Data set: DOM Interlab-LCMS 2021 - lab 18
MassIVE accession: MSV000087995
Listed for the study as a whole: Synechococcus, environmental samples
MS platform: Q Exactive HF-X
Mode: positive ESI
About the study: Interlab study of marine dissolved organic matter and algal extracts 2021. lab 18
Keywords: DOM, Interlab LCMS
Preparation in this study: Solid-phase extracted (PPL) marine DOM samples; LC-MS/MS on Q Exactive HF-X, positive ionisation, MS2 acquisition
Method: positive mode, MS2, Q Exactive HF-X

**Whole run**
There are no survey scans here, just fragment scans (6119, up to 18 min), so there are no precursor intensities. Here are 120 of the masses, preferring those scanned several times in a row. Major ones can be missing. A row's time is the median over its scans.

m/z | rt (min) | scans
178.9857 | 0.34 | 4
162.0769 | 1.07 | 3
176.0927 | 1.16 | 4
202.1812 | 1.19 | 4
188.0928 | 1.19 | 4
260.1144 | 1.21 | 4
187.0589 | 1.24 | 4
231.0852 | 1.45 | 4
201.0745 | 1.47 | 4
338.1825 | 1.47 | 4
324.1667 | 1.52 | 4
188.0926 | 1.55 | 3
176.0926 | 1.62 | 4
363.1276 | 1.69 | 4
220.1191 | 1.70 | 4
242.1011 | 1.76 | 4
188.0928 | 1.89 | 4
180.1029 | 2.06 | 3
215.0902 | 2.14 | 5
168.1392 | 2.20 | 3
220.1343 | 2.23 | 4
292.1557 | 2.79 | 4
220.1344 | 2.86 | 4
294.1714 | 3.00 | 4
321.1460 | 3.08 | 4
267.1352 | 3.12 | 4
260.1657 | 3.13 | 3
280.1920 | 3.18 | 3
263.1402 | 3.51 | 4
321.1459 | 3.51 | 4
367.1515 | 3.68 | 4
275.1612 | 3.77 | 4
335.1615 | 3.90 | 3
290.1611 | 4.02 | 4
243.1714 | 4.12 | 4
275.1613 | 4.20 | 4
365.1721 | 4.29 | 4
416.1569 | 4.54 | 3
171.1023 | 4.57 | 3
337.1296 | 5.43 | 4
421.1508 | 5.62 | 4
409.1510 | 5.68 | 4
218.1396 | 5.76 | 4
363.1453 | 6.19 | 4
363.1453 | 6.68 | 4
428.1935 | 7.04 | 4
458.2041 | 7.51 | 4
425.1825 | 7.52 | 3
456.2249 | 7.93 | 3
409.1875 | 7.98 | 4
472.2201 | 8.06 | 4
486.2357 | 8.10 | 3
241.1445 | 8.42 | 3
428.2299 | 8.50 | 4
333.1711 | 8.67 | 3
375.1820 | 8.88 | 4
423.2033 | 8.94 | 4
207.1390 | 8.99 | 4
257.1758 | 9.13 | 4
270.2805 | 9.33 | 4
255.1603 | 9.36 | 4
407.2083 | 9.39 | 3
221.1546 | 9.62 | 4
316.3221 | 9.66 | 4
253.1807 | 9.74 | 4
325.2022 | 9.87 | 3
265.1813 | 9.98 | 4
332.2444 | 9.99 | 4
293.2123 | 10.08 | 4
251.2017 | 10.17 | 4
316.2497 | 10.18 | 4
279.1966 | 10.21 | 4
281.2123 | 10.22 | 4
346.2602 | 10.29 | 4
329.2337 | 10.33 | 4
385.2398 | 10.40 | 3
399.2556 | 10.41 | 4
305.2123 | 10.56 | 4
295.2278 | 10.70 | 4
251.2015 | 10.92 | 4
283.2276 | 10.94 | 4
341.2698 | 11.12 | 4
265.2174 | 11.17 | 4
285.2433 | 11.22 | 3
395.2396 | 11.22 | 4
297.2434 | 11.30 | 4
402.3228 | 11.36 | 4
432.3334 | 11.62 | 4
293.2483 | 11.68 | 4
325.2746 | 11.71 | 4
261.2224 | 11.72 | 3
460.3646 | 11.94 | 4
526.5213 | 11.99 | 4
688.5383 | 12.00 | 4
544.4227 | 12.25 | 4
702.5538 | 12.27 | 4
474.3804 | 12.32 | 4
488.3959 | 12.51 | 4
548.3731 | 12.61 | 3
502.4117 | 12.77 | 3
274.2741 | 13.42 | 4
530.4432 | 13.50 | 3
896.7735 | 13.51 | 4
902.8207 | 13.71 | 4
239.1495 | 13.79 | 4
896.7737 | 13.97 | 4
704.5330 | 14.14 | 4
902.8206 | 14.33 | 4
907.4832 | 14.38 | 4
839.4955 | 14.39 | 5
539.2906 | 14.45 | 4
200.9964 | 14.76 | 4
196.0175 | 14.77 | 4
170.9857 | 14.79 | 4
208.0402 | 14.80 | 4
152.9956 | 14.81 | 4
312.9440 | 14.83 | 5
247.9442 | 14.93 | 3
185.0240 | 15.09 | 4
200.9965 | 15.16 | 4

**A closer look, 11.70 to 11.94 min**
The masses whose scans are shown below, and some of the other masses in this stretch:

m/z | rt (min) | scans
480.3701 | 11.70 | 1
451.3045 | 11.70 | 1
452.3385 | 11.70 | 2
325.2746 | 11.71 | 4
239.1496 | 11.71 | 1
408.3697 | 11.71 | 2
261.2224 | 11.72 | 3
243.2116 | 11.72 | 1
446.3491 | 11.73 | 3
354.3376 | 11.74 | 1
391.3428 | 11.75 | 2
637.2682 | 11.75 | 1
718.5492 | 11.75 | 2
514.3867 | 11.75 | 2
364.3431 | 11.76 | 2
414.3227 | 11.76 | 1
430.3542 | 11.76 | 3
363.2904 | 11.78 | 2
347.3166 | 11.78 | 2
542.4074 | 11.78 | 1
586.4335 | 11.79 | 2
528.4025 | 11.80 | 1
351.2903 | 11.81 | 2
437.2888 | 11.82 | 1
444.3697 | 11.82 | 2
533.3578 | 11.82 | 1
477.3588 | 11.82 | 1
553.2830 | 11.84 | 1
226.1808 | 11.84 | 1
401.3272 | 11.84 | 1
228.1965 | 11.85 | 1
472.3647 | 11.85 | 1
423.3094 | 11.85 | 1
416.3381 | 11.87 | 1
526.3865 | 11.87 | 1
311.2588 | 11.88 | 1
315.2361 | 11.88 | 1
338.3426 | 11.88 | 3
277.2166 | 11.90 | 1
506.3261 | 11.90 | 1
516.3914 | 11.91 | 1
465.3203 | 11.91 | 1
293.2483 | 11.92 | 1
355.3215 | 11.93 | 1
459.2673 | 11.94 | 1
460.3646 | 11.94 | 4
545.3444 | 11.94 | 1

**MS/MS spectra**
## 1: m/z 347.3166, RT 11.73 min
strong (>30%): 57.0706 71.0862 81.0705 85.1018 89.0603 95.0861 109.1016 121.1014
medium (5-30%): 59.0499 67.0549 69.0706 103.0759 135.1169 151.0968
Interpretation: Level 3: related to MG 18:0, with -C (-12.0000 Da). Formula C20H42O4, [M+H]+. The scaffold is a hypothesis.
Peaks:
135.1169 = C10H15+
121.1014 = C9H13+
109.1016 = C8H13+
95.0861 = C7H11+
85.1018 = C6H13+
81.0705 = C6H9+
71.0862 = C5H11+
69.0706 = C5H9+
67.0549 = C5H7+
59.0499 = C3H7O+
57.0706 = C4H9+

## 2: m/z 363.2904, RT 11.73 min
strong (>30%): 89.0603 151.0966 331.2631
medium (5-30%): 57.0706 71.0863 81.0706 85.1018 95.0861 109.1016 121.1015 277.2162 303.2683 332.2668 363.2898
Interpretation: Composition C23H39O3+; not identified further. (p = 0.94).
Peaks:
363.2898 = precursor
331.2631 = C22H35O2+
303.2683 = C21H35O+
277.2162 = C18H29O2+
121.1015 = C9H13+
109.1016 = C8H13+
95.0861 = C7H11+
85.1018 = C6H13+
81.0706 = C6H9+
71.0863 = C5H11+
57.0706 = C4H9+

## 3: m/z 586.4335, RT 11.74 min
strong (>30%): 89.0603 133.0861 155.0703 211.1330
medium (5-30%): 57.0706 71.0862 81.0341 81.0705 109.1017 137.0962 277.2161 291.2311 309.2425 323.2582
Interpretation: Ion C32H60NO8+, likely [M+NH4]+ of C32H56O8; structure open. (p = 0.99).
Peaks:
323.2582 = C20H35O3+
309.2425 = C19H33O3+
291.2311 = C19H31O2+
277.2161 = C18H29O2+
211.1330 = C12H19O3+
155.0703 = C8H11O3+
137.0962 = C9H13O+
109.1017 = C8H13+
81.0705 = C6H9+
81.0341 = C5H5O+
71.0862 = C5H11+
57.0706 = C4H9+

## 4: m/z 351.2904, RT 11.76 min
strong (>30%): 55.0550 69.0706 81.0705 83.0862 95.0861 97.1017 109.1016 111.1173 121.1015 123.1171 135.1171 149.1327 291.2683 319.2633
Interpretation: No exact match. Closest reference: FA 18:1;O methyl ester ([M+H-H2O]+ 295.2632), shifted by +56.0262 (+C3H4O). That gives C22H39O3+. The formula is firmer than the structure.
Peaks:
319.2633 = C21H35O2+
149.1327 = C11H17+
135.1171 = C10H15+
123.1171 = C9H15+
121.1015 = C9H13+
111.1173 = C8H15+
109.1016 = C8H13+
97.1017 = C7H13+
95.0861 = C7H11+
83.0862 = C6H11+
81.0705 = C6H9+
69.0706 = C5H9+
55.0550 = C4H7+

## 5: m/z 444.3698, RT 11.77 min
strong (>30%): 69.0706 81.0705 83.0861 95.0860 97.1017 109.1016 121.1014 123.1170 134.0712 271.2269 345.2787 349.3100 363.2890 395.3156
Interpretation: Ion C25H50NO5+, likely [M+NH4]+ of C25H46O5; structure open. (p = 0.96).
Peaks:
395.3156 = C24H43O4+
363.2890 = C23H39O3+
349.3100 = C23H41O2+
345.2787 = C23H37O2+
271.2269 = C16H31O3+
123.1170 = C9H15+
121.1014 = C9H13+
109.1016 = C8H13+
97.1017 = C7H13+
95.0860 = C7H11+
83.0861 = C6H11+
81.0705 = C6H9+
69.0706 = C5H9+

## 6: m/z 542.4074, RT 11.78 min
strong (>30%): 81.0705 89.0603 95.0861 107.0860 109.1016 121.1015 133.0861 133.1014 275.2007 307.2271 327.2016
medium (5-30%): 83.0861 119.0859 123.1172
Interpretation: Formula candidates: C30H56NO7+ 0.84. Assuming C30H56NO7+: fragment formulas: 307.2271 C19H31O3+, 275.2007 C18H27O2+, 133.1014 C10H13+, 123.1172 C9H15+, 121.1015 C9H13+, 119.0859 C9H11+, 109.1016 C8H13+, 107.0860 C8H11+, 95.0861 C7H11+, 83.0861 C6H11+, 81.0705 C6H9+.

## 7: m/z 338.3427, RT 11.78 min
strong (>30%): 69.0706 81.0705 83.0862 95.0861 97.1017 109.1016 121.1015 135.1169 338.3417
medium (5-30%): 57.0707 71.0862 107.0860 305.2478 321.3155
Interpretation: Ion C22H44NO+, likely [M+H]+ of C22H43NO; structure open. (p = 0.93).
Peaks:
338.3417 = precursor
321.3155 = C22H41O+
135.1169 = C10H15+
121.1015 = C9H13+
109.1016 = C8H13+
107.0860 = C8H11+
97.1017 = C7H13+
95.0861 = C7H11+
83.0862 = C6H11+
81.0705 = C6H9+
71.0862 = C5H11+
69.0706 = C5H9+
57.0707 = C4H9+

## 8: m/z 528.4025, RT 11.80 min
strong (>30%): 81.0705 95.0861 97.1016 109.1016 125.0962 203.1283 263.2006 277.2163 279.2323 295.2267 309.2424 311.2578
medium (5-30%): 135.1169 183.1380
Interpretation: Low-mass fragments fit 135.1169 C10H15+, 109.1016 C8H13+, 97.1016 C7H13+, 95.0861 C7H11+, 81.0705 C6H9+. Formula candidates: C28H54N3O6+ 0.27.

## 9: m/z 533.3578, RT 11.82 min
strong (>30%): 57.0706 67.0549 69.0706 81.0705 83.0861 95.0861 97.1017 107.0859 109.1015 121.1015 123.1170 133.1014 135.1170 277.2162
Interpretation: Low-mass fragments fit 135.1170 C10H15+, 133.1014 C10H13+, 123.1170 C9H15+, 121.1015 C9H13+, 109.1015 C8H13+, 107.0859 C8H11+, 97.1017 C7H13+, 95.0861 C7H11+, 83.0861 C6H11+, 81.0705 C6H9+, 69.0706 C5H9+, 67.0549 C5H7+, 57.0706 C4H9+.

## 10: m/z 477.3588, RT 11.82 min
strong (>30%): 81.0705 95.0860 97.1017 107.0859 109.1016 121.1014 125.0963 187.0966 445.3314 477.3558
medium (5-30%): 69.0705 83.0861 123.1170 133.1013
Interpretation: The ion is best explained as C29H49O5+.
Peaks:
477.3558 = precursor
445.3314 = C28H45O4+
187.0966 = C9H15O4+
133.1013 = C10H13+
125.0963 = C8H13O+
123.1170 = C9H15+
121.1014 = C9H13+
109.1016 = C8H13+
107.0859 = C8H11+
97.1017 = C7H13+
95.0860 = C7H11+
83.0861 = C6H11+
81.0705 = C6H9+
69.0705 = C5H9+

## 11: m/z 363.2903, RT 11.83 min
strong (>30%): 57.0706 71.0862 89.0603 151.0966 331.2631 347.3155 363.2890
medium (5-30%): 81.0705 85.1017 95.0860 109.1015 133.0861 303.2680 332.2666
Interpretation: Composition C23H39O3+; not identified further. (p = 0.94).
Peaks:
363.2890 = precursor
331.2631 = C22H35O2+
303.2680 = C21H35O+
109.1015 = C8H13+
95.0860 = C7H11+
85.1017 = C6H13+
81.0705 = C6H9+
71.0862 = C5H11+
57.0706 = C4H9+

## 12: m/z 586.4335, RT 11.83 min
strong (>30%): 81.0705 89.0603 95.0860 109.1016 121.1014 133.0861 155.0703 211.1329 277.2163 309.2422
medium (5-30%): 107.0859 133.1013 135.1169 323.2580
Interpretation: Ion C32H60NO8+, likely [M+NH4]+ of C32H56O8; structure open. (p = 0.99).
Peaks:
323.2580 = C20H35O3+
309.2422 = C19H33O3+
277.2163 = C18H29O2+
211.1329 = C12H19O3+
155.0703 = C8H11O3+
135.1169 = C10H15+
133.1013 = C10H13+
121.1014 = C9H13+
109.1016 = C8H13+
107.0859 = C8H11+
95.0860 = C7H11+
81.0705 = C6H9+

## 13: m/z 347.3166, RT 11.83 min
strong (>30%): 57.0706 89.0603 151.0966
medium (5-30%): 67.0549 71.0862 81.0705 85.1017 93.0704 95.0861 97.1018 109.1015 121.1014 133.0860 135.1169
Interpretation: Tentatively 2-[2-(2-tetradecoxyethoxy)ethoxy]ethanol, CCCCCCCCCCCCCCOCCOCCOCCO or a related isomer (C20H42O4, [M+H]+). (p = 0.65). Likely class: Organooxygen compounds.
Peaks:
151.0966 = C6H15O4+
135.1169 = C10H15+
121.1014 = C9H13+
109.1015 = C8H13+
97.1018 = C7H13+
95.0861 = C7H11+
93.0704 = C7H9+
85.1017 = C6H13+
81.0705 = C6H9+
71.0862 = C5H11+
67.0549 = C5H7+
57.0706 = C4H9+

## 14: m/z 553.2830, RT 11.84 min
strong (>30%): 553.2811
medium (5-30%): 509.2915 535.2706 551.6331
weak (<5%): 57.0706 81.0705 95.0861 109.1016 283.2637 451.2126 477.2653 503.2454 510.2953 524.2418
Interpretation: Precursor loses H2O to 535.2706, CO2 to 509.2915. Low-mass fragments fit 109.1016 C8H13+, 95.0861 C7H11+, 81.0705 C6H9+, 57.0706 C4H9+.

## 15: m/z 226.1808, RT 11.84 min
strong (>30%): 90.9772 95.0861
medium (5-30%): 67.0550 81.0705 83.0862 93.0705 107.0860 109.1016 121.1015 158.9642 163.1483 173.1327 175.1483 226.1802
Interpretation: Composition C13H24NO2+; not identified further. (p = 1.00).
Peaks:
226.1802 = precursor
173.1327 = C13H17+
163.1483 = C12H19+
121.1015 = C9H13+
109.1016 = C8H13+
107.0860 = C8H11+
95.0861 = C7H11+
93.0705 = C7H9+
83.0862 = C6H11+
81.0705 = C6H9+
67.0550 = C5H7+

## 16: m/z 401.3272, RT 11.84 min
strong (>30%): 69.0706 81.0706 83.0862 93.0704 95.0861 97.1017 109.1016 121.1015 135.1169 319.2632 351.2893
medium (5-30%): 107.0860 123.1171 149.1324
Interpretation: Ion C23H45O5+, likely [M+H]+ of C23H44O5; structure open. (p = 0.99).
Peaks:
351.2893 = C22H39O3+
319.2632 = C21H35O2+
149.1324 = C11H17+
135.1169 = C10H15+
123.1171 = C9H15+
121.1015 = C9H13+
109.1016 = C8H13+
107.0860 = C8H11+
97.1017 = C7H13+
95.0861 = C7H11+
93.0704 = C7H9+
83.0862 = C6H11+
81.0706 = C6H9+
69.0706 = C5H9+

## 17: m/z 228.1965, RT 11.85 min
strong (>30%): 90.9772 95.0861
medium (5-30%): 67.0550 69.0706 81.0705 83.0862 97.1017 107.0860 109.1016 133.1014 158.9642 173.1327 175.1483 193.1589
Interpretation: Composition C13H26NO2+; not identified further. (p = 0.99).
Peaks:
193.1589 = C13H21O+
175.1483 = C13H19+
133.1014 = C10H13+
109.1016 = C8H13+
107.0860 = C8H11+
97.1017 = C7H13+
95.0861 = C7H11+
83.0862 = C6H11+
81.0705 = C6H9+
69.0706 = C5H9+
67.0550 = C5H7+

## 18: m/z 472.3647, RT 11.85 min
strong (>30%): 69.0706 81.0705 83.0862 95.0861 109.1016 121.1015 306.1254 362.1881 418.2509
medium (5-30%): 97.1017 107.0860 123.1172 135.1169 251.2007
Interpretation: Ion C26H50NO6+, likely [M+NH4]+ of C26H46O6; structure open. (p = 0.92).
Peaks:
251.2007 = C16H27O2+
135.1169 = C10H15+
123.1172 = C9H15+
121.1015 = C9H13+
109.1016 = C8H13+
107.0860 = C8H11+
97.1017 = C7H13+
95.0861 = C7H11+
83.0862 = C6H11+
81.0705 = C6H9+
69.0706 = C5H9+

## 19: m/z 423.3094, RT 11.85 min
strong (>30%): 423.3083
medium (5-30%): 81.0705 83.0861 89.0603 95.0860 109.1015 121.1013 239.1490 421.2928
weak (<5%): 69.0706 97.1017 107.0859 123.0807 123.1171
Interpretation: Comes out with scan 16, and the two masses fit one molecule, C23H44O5, as [M+H]+ there and [M+Na]+ here. That would make the ion C23H44NaO5+.
Peaks:
423.3083 = precursor
123.1171 = C9H15+
123.0807 = C8H11O+
121.1013 = C9H13+
109.1015 = C8H13+
107.0859 = C8H11+
97.1017 = C7H13+
95.0860 = C7H11+
83.0861 = C6H11+
81.0705 = C6H9+
69.0706 = C5H9+

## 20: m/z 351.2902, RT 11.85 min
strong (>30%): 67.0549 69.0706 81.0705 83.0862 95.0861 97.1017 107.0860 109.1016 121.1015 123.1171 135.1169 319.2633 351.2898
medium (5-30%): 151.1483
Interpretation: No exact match. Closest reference: FA 18:1;O methyl ester ([M+H-H2O]+ 295.2632), shifted by +56.0262 (+C3H4O). That gives C22H39O3+. The link is tentative.
Peaks:
351.2898 = precursor
319.2633 = C21H35O2+
151.1483 = C11H19+
135.1169 = C10H15+
123.1171 = C9H15+
121.1015 = C9H13+
109.1016 = C8H13+
107.0860 = C8H11+
97.1017 = C7H13+
95.0861 = C7H11+
83.0862 = C6H11+
81.0705 = C6H9+
69.0706 = C5H9+
67.0549 = C5H7+

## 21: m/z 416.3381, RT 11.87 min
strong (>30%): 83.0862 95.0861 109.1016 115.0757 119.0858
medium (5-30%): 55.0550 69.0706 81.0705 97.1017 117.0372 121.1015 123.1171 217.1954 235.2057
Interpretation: Ion C23H46NO5+, likely [M+NH4]+ of C23H42O5; structure open. (p = 0.82).
Peaks:
217.1954 = C16H25+
123.1171 = C9H15+
121.1015 = C9H13+
119.0858 = C9H11+
115.0757 = C6H11O2+
109.1016 = C8H13+
97.1017 = C7H13+
95.0861 = C7H11+
83.0862 = C6H11+
81.0705 = C6H9+
69.0706 = C5H9+
55.0550 = C4H7+

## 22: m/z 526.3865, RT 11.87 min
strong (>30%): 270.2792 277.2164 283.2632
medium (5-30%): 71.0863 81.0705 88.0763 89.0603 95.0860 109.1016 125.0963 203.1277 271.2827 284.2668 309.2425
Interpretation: Low-mass fragments fit 109.1016 C8H13+, 95.0860 C7H11+, 89.0603 C4H9O2+, 88.0763 C4H10NO+, 81.0705 C6H9+, 71.0863 C5H11+. Formula candidates: C28H52N3O6+ 0.11.

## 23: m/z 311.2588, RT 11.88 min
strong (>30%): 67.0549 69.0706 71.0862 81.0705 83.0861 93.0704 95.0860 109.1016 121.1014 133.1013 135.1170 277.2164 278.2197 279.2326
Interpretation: Composition C19H35O3+; not identified further. (p = 1.00). Likely class: Fatty Acyls.
Peaks:
279.2326 = C18H31O2+
277.2164 = C18H29O2+
135.1170 = C10H15+
133.1013 = C10H13+
121.1014 = C9H13+
109.1016 = C8H13+
95.0860 = C7H11+
93.0704 = C7H9+
83.0861 = C6H11+
81.0705 = C6H9+
71.0862 = C5H11+
69.0706 = C5H9+
67.0549 = C5H7+

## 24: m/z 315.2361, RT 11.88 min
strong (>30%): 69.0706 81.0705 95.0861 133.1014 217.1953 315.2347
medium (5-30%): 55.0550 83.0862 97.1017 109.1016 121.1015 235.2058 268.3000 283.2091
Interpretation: Precursor loses CH4O to 283.2091. Formula candidates: C18H35O2S+ 0.79. If right, neutral C18H34O2S, [M+H]+. Assuming C18H35O2S+: assigned ions: 283.2091 C17H31OS+, 235.2058 C16H27O+, 217.1953 C16H25+, 133.1014 C10H13+, 121.1015 C9H13+, 109.1016 C8H13+, 97.1017 C7H13+, 95.0861 C7H11+, 83.0862 C6H11+, 81.0705 C6H9+, 69.0706 C5H9+, 55.0550 C4H7+.

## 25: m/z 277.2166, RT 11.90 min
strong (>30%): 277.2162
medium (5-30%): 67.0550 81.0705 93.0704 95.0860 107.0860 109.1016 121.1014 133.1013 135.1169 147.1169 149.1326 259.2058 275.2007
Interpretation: Composition C18H29O2+; not identified further. (p = 1.00).
Peaks:
277.2162 = precursor
259.2058 = C18H27O+
149.1326 = C11H17+
147.1169 = C11H15+
135.1169 = C10H15+
133.1013 = C10H13+
121.1014 = C9H13+
109.1016 = C8H13+
107.0860 = C8H11+
95.0860 = C7H11+
93.0704 = C7H9+
81.0705 = C6H9+
67.0550 = C5H7+

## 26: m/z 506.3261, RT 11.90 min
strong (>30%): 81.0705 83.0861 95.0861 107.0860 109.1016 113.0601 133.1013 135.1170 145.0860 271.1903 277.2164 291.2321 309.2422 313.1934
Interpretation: Formula candidates: C25H49NO7P+ 0.56. If right, neutral C25H48NO7P, [M+H]+. Assuming C25H49NO7P+: assigned ions: 313.1934 C17H30O3P+, 309.2422 C19H33O3+, 291.2321 C19H31O2+, 277.2164 C18H29O2+, 271.1903 C15H27O4+, 145.0860 C7H13O3+, 135.1170 C10H15+, 133.1013 C10H13+, 113.0601 C6H9O2+, 109.1016 C8H13+, 107.0860 C8H11+, 95.0861 C7H11+, 83.0861 C6H11+, 81.0705 C6H9+.

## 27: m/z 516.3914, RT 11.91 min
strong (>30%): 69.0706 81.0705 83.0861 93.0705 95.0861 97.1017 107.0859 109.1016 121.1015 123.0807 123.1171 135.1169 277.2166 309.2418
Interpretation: Ion C28H54NO7+, likely [M+NH4]+ of C28H50O7; structure open. (p = 0.89).
Peaks:
309.2418 = C19H33O3+
277.2166 = C18H29O2+
135.1169 = C10H15+
123.1171 = C9H15+
123.0807 = C8H11O+
121.1015 = C9H13+
109.1016 = C8H13+
107.0859 = C8H11+
97.1017 = C7H13+
95.0861 = C7H11+
93.0705 = C7H9+
83.0861 = C6H11+
81.0705 = C6H9+
69.0706 = C5H9+

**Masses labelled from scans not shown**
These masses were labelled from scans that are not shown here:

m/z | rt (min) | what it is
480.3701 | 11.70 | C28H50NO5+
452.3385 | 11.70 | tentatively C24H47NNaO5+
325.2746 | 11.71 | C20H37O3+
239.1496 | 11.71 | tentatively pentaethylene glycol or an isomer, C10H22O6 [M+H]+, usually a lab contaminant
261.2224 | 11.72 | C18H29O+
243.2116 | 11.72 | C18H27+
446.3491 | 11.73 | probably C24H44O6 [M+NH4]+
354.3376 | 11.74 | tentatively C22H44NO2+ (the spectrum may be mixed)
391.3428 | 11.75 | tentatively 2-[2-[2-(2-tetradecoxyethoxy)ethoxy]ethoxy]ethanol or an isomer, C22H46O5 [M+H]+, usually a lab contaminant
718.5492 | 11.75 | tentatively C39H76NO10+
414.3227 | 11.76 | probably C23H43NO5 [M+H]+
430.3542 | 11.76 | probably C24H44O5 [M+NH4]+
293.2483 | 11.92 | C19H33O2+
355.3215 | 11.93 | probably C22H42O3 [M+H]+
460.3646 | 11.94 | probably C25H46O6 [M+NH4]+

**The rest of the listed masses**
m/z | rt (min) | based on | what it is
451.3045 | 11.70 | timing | probably [M+Na]+ of the molecule that gives 446.3491 (C24H44O6)
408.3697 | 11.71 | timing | probably [M+NH4]+ of the molecule that gives 391.3428 (C22H46O5), usually a lab contaminant
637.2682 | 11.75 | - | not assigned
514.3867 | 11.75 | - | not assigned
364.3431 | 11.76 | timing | probably [M+NH4]+ of the molecule that gives 347.3166 (tentatively 2-[2-(2-tetradecoxyethoxy)ethoxy]ethanol or an isomer), usually a lab contaminant
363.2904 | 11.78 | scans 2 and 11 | C23H39O3+
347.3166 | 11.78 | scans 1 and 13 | tentatively 2-[2-(2-tetradecoxyethoxy)ethoxy]ethanol or an isomer, C20H42O4 [M+H]+, usually a lab contaminant
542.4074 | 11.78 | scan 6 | not assigned
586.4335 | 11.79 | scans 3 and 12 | probably C32H56O8 [M+NH4]+
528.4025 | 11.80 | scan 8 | not assigned
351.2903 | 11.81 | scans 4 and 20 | C22H39O3+
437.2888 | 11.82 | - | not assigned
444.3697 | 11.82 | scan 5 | probably C25H46O5 [M+NH4]+
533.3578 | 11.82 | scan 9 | not assigned
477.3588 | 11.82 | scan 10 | C29H49O5+
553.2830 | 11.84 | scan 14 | not assigned
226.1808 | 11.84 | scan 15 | C13H24NO2+
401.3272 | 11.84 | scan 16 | probably C23H44O5 [M+H]+
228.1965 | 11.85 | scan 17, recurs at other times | C13H26NO2+ (perhaps background, or a peak's tail)
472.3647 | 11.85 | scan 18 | probably C26H46O6 [M+NH4]+
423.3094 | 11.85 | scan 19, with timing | probably [M+Na]+ of the molecule that gives 401.3272 (C23H44O5)
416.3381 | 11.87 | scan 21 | probably C23H42O5 [M+NH4]+
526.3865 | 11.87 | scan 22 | not assigned
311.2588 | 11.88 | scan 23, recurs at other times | C19H35O3+ (perhaps background, or a peak's tail)
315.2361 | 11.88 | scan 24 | not assigned
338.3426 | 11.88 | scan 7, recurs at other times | probably C22H43NO [M+H]+ (perhaps background, or a peak's tail)
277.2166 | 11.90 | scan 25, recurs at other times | C18H29O2+ (perhaps background, or a peak's tail)
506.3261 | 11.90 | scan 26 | not assigned
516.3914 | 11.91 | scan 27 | probably C28H50O7 [M+NH4]+
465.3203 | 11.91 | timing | probably [M+Na]+ of the molecule that gives 460.3646 (C25H46O6)
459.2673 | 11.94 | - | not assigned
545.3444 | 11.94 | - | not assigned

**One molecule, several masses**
- At 11.73 min, 2 masses probably come from one molecule, C24H44O6: 446.3491 [M+NH4]+ and 451.3045 [M+Na]+.
- At 11.75 min, 2 masses probably come from one molecule, tentatively 2-[2-[2-(2-tetradecoxyethoxy)ethoxy]ethoxy]ethanol or an isomer (C22H46O5), usually a lab contaminant: 391.3428 [M+H]+ and 408.3697 [M+NH4]+.
- At 11.78 min, 2 masses probably come from one molecule, tentatively 2-[2-(2-tetradecoxyethoxy)ethoxy]ethanol or an isomer (C20H42O4), usually a lab contaminant: 347.3166 [M+H]+ and 364.3431 [M+NH4]+.
- At 11.84 min, 2 masses probably come from one molecule, C23H44O5: 401.3272 [M+H]+ and 423.3094 [M+Na]+.
- At 11.94 min, 2 masses probably come from one molecule, C25H46O6: 460.3646 [M+NH4]+ and 465.3203 [M+Na]+.